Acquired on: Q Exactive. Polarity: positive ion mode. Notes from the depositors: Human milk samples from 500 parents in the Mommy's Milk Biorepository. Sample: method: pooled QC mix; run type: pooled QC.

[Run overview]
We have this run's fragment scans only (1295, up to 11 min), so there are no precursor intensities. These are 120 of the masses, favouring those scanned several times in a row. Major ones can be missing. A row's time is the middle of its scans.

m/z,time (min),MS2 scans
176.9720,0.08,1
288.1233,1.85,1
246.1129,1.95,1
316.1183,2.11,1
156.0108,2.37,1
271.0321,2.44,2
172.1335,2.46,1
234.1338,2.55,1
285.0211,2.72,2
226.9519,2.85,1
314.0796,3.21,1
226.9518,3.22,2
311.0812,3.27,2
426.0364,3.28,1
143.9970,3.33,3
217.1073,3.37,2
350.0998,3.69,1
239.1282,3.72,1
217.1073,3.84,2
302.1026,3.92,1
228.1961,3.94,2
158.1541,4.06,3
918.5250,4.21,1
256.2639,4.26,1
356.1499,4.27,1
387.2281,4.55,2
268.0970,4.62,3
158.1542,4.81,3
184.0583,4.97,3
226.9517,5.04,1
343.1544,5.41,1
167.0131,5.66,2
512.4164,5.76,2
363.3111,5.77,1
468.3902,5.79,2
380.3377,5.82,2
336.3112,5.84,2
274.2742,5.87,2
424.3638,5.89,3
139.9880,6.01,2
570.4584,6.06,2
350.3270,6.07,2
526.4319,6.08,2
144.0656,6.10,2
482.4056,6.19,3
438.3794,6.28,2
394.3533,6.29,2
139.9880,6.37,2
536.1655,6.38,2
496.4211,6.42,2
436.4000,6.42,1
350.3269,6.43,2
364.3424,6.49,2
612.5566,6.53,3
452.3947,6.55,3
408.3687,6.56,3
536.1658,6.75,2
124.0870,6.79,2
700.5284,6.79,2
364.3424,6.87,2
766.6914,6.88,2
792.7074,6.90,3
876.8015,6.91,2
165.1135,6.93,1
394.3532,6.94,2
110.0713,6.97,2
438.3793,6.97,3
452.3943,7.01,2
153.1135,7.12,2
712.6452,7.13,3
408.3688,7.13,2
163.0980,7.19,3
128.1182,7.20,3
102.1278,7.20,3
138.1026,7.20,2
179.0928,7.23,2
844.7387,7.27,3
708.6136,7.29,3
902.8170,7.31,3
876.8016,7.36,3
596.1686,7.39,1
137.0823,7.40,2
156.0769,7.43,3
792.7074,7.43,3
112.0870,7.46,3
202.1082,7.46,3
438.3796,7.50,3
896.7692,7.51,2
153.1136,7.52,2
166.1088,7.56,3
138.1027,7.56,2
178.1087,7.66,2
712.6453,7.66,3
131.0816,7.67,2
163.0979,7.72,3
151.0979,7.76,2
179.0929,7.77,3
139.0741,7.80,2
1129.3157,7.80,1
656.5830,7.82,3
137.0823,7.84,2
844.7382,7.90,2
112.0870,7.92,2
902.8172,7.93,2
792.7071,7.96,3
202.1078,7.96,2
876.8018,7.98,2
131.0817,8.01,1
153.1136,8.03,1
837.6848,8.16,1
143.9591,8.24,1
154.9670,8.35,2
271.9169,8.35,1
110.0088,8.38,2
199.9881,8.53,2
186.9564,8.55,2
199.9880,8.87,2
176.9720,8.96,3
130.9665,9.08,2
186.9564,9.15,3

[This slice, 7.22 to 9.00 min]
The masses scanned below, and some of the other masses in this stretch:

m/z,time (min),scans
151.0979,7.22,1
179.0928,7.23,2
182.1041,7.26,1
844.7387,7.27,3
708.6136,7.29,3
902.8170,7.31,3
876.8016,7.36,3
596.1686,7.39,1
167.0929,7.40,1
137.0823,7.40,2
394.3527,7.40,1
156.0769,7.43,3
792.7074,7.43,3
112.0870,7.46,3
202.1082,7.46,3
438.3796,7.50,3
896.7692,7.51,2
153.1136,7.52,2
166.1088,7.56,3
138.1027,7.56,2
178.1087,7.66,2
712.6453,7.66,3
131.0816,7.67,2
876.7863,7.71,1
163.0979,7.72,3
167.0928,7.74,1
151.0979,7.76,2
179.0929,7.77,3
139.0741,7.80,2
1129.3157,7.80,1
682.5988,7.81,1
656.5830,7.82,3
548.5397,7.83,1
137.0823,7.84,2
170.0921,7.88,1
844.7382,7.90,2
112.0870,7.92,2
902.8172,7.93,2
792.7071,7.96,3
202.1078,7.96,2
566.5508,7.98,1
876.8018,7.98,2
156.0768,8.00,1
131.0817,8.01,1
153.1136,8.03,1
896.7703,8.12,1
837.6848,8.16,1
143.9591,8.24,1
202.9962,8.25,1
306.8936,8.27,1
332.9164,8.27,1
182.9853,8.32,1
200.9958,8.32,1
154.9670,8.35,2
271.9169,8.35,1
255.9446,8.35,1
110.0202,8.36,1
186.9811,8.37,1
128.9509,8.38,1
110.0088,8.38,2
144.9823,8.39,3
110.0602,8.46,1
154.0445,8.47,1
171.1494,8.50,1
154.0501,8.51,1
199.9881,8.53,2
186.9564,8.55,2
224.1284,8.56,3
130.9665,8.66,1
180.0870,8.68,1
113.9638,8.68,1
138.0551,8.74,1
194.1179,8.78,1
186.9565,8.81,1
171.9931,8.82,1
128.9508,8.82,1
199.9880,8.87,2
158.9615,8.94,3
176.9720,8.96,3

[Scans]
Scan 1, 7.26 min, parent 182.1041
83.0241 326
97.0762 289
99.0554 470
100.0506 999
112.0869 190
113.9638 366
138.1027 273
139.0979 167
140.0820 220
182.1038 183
Neutral losses: HNCO to 139.0979. Assigned product ions: 140.0820 C6H10N3O+, 112.0869 C5H10N3+, 100.0506 C3H6N3O+, 99.0554 C4H7N2O+, 97.0762 C5H9N2+, 83.0241 C3H3N2O+. Tentative composition C7H12N5O+. Confidence 0.59.

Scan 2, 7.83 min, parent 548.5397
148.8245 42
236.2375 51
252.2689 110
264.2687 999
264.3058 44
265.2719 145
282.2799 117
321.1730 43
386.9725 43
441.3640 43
Assigned ions: 282.2799 C18H36NO+, 264.2687 C18H34N+, 252.2689 C17H34N+. ceramide; Cer 18:1;O2/18:0; C36H71NO3; [M+H-H2O]+.

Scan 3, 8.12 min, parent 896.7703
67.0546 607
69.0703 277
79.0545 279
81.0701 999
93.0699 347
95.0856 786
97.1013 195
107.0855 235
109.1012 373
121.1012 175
Assigned ions: 109.1012 C8H13+, 95.0856 C7H11+, 81.0701 C6H9+, 67.0546 C5H7+. Tentative composition C57H102NO6+.

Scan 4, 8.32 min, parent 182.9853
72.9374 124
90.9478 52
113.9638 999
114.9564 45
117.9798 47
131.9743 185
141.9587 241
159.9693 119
Reads as inorganic or metal-containing ion. Confidence 0.80.

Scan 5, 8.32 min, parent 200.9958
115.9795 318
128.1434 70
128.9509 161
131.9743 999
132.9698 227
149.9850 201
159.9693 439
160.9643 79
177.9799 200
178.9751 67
Reads as inorganic or metal-containing ion. Confidence 0.80.

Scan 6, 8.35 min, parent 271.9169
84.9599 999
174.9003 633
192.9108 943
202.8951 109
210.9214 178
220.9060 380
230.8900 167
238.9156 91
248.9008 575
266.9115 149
Reads as inorganic or metal-containing ion. Confidence 0.80.

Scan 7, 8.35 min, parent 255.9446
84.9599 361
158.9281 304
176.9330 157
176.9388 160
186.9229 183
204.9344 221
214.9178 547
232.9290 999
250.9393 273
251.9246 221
Reads as inorganic or metal-containing ion. Confidence 0.80.

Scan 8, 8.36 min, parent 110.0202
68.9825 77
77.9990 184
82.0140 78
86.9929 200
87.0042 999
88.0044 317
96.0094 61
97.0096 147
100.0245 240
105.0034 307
Reads as inorganic or metal-containing ion. Confidence 0.91.

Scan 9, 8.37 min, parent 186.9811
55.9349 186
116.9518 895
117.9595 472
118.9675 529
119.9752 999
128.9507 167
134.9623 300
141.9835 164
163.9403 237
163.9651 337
Reads as inorganic or metal-containing ion. Confidence 0.80.

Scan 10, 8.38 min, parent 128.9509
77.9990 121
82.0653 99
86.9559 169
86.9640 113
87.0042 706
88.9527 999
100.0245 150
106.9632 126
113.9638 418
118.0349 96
Tentative composition C2H3Cl2O2+. The call may need more than this one scan. Some main peaks are unassigned, so the spectrum may be mixed.

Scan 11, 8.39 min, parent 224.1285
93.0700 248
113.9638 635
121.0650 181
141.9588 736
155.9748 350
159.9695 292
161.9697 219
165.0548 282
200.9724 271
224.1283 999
Neutral losses: C3H9N to 165.0548. Composition C12H18NO3+; not identified further. This scan alone may not settle the call. Some main peaks are unassigned, so the spectrum may be mixed.

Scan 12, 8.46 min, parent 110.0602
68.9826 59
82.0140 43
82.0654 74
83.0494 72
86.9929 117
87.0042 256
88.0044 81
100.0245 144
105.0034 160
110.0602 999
Neutral losses: HCN to 83.0494, CO to 82.0654. Composition C6H8NO+; not identified further. May be an in-source fragment.

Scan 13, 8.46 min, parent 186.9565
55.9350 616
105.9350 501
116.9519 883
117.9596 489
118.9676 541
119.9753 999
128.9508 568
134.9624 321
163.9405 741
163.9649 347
Reads as inorganic or metal-containing ion. Confidence 0.80.

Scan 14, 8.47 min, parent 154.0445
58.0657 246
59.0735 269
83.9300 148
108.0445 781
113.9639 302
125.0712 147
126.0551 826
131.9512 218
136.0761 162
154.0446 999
Formula: undetermined. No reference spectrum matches.

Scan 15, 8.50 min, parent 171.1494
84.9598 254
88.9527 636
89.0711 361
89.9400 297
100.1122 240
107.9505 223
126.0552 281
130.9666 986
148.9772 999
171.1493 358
Fragment formulas: 100.1122 C6H14N+, 89.0711 C3H9N2O+. Tentative composition C9H19N2O+. Some main peaks are unassigned, so the spectrum may be mixed.

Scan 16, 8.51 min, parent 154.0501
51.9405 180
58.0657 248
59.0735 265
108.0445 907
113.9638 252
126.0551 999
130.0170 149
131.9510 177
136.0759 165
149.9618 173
Neutral losses: CO to 126.0551, CH2O2 to 108.0445. Fragments with one fitting formula: 126.0551 C6H8NO2+, 108.0445 C6H6NO+. Formula candidates: C7H8NO3+ 0.67. Top candidate: [M+H]+ of C7H7NO3. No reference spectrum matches.

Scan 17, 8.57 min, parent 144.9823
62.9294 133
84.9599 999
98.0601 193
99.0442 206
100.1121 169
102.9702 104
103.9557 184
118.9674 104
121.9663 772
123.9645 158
Reads as inorganic or metal-containing ion. This scan alone may not settle the call. Confidence 0.78.

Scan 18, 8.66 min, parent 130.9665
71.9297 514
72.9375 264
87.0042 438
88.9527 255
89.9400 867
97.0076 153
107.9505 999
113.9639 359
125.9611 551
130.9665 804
Reads as iron adduct ion (FeC2H5NO2+). Confidence 0.97.

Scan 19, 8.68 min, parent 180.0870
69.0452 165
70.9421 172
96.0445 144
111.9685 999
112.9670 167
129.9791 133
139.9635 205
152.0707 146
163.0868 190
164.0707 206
Tentative composition C6H14NO5+. Some main peaks are unassigned, so the spectrum may be mixed.

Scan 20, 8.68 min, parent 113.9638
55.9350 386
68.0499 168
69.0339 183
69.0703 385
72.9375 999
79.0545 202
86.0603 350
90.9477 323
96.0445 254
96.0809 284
Reads as iron adduct ion (FeC2H4NO+). Confidence 0.97.

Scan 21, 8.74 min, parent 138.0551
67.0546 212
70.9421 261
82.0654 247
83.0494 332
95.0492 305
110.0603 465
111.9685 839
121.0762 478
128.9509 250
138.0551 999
Neutral losses: CO to 110.0603, HNCO to 95.0492. Fragment formulas: 110.0603 C6H8NO+, 95.0492 C6H7O+, 83.0494 C5H7O+, 82.0654 C5H8N+, 67.0546 C5H7+. Composition C7H8NO2+; not identified further.

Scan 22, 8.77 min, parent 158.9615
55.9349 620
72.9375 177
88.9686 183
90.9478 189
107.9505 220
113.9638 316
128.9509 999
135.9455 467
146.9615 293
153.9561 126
Reads as salt cluster ion. Confidence 0.80.

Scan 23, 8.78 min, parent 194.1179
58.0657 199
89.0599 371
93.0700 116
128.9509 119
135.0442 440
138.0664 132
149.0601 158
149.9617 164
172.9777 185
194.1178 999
Neutral losses: C2H7N to 149.0601, C3H9N to 135.0442. Peaks explained: 135.0442 C8H7O2+, 58.0657 C3H8N+. Likely formula C11H15NO2 ([M+H]+, ion C11H16NO2+). Confidence 0.81.
Candidates for C11H15NO2 [M+H]+, with the chance of each:
1,3-Benzodioxolylbutanamine, CCC(N)Cc1ccc2c(c1)OCO2, p=0.06
2-ethoxy-3,6-dimethylbenzamide, CCOc1c(C)ccc(C)c1C(N)=O, p=0.04
none of these, p=0.90

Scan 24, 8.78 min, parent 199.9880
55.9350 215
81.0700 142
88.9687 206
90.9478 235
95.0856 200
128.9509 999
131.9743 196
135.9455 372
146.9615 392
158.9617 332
Reads as inorganic or metal-containing ion. Confidence 0.80.

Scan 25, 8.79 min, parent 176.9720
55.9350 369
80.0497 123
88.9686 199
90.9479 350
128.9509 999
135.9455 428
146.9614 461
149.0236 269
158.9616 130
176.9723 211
Reads as inorganic or metal-containing ion. Confidence 0.80.

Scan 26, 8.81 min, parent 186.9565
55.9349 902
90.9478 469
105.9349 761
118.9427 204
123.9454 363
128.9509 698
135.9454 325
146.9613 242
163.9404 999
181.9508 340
Reads as inorganic or metal-containing ion. Confidence 0.80.

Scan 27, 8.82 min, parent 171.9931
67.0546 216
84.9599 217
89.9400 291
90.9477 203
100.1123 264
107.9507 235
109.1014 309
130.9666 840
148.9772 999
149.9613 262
Reads as iron adduct ion (FeC4H8N2O2+). Confidence 0.95.

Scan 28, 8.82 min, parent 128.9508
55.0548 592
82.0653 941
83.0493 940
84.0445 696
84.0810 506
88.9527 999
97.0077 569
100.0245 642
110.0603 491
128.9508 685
Formula: undetermined. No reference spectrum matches.

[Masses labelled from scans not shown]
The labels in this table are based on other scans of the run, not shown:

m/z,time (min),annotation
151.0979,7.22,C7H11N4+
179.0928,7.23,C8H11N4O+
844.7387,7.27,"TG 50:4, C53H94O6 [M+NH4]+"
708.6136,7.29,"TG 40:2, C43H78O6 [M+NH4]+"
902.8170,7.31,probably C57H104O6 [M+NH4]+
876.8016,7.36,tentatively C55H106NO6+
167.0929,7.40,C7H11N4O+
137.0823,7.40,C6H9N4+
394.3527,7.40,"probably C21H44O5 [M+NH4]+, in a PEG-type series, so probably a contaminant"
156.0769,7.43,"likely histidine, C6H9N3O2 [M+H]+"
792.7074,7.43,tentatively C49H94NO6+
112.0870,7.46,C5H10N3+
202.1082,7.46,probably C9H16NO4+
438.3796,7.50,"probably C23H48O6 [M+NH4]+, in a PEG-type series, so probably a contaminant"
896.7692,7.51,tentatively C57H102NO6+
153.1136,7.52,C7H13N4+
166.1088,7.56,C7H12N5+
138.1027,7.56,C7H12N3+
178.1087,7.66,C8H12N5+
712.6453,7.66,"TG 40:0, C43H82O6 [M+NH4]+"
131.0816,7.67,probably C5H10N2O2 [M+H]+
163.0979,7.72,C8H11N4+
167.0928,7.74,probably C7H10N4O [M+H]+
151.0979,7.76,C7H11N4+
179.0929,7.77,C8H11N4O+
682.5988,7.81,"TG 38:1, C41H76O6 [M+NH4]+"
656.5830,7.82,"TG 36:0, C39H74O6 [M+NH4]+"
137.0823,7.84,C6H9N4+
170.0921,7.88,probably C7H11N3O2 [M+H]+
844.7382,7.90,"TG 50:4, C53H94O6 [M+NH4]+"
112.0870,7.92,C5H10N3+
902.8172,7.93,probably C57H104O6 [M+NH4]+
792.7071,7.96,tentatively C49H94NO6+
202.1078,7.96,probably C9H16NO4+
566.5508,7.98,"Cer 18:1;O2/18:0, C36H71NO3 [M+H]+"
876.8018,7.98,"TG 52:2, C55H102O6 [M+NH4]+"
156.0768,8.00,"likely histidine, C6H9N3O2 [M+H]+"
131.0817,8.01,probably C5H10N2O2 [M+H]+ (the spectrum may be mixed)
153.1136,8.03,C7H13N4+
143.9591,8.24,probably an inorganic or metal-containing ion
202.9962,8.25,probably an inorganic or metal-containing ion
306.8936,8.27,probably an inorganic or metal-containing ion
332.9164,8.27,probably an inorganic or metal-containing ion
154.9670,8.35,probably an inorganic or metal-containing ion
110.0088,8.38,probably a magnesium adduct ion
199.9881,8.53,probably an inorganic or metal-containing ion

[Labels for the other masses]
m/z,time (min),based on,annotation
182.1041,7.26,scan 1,tentatively C7H12N5O+
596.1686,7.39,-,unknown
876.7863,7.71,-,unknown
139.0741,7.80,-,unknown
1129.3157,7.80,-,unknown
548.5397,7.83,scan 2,"Cer 18:1;O2/18:0, C36H71NO3 [M+H-H2O]+"
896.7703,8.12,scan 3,tentatively C57H102NO6+
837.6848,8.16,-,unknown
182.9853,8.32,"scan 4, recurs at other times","probably an inorganic or metal-containing ion (perhaps background, or a peak's tail)"
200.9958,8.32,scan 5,probably an inorganic or metal-containing ion
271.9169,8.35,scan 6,probably an inorganic or metal-containing ion
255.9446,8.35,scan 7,probably an inorganic or metal-containing ion
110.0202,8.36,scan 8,probably an inorganic or metal-containing ion
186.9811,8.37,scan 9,probably an inorganic or metal-containing ion
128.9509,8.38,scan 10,tentatively C2H3Cl2O2+ (the spectrum may be mixed)
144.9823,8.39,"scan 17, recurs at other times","probably an inorganic or metal-containing ion (perhaps background, or a peak's tail)"
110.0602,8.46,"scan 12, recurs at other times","probably C6H8NO+ (perhaps background, or a peak's tail)"
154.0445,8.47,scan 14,unknown
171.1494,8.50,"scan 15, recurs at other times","tentatively C9H19N2O+ (the spectrum may be mixed) (perhaps background, or a peak's tail)"
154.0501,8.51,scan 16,unknown
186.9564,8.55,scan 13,probably an inorganic or metal-containing ion
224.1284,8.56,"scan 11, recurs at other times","probably C12H18NO3+ (the spectrum may be mixed) (perhaps background, or a peak's tail)"
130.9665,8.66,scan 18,probably an iron adduct ion
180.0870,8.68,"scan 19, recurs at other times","tentatively C6H14NO5+ (the spectrum may be mixed) (perhaps background, or a peak's tail)"
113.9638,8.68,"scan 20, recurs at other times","probably an iron adduct ion (perhaps background, or a peak's tail)"
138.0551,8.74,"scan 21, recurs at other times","probably C7H8NO2+ (perhaps background, or a peak's tail)"
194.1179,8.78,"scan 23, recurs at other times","probably C11H15NO2 [M+H]+ (perhaps background, or a peak's tail)"
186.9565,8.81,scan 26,probably an inorganic or metal-containing ion
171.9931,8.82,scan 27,probably an iron adduct ion
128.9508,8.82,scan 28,unknown
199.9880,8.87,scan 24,probably an inorganic or metal-containing ion
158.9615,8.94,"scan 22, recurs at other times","probably a salt cluster ion (perhaps background, or a peak's tail)"
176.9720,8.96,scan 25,probably an inorganic or metal-containing ion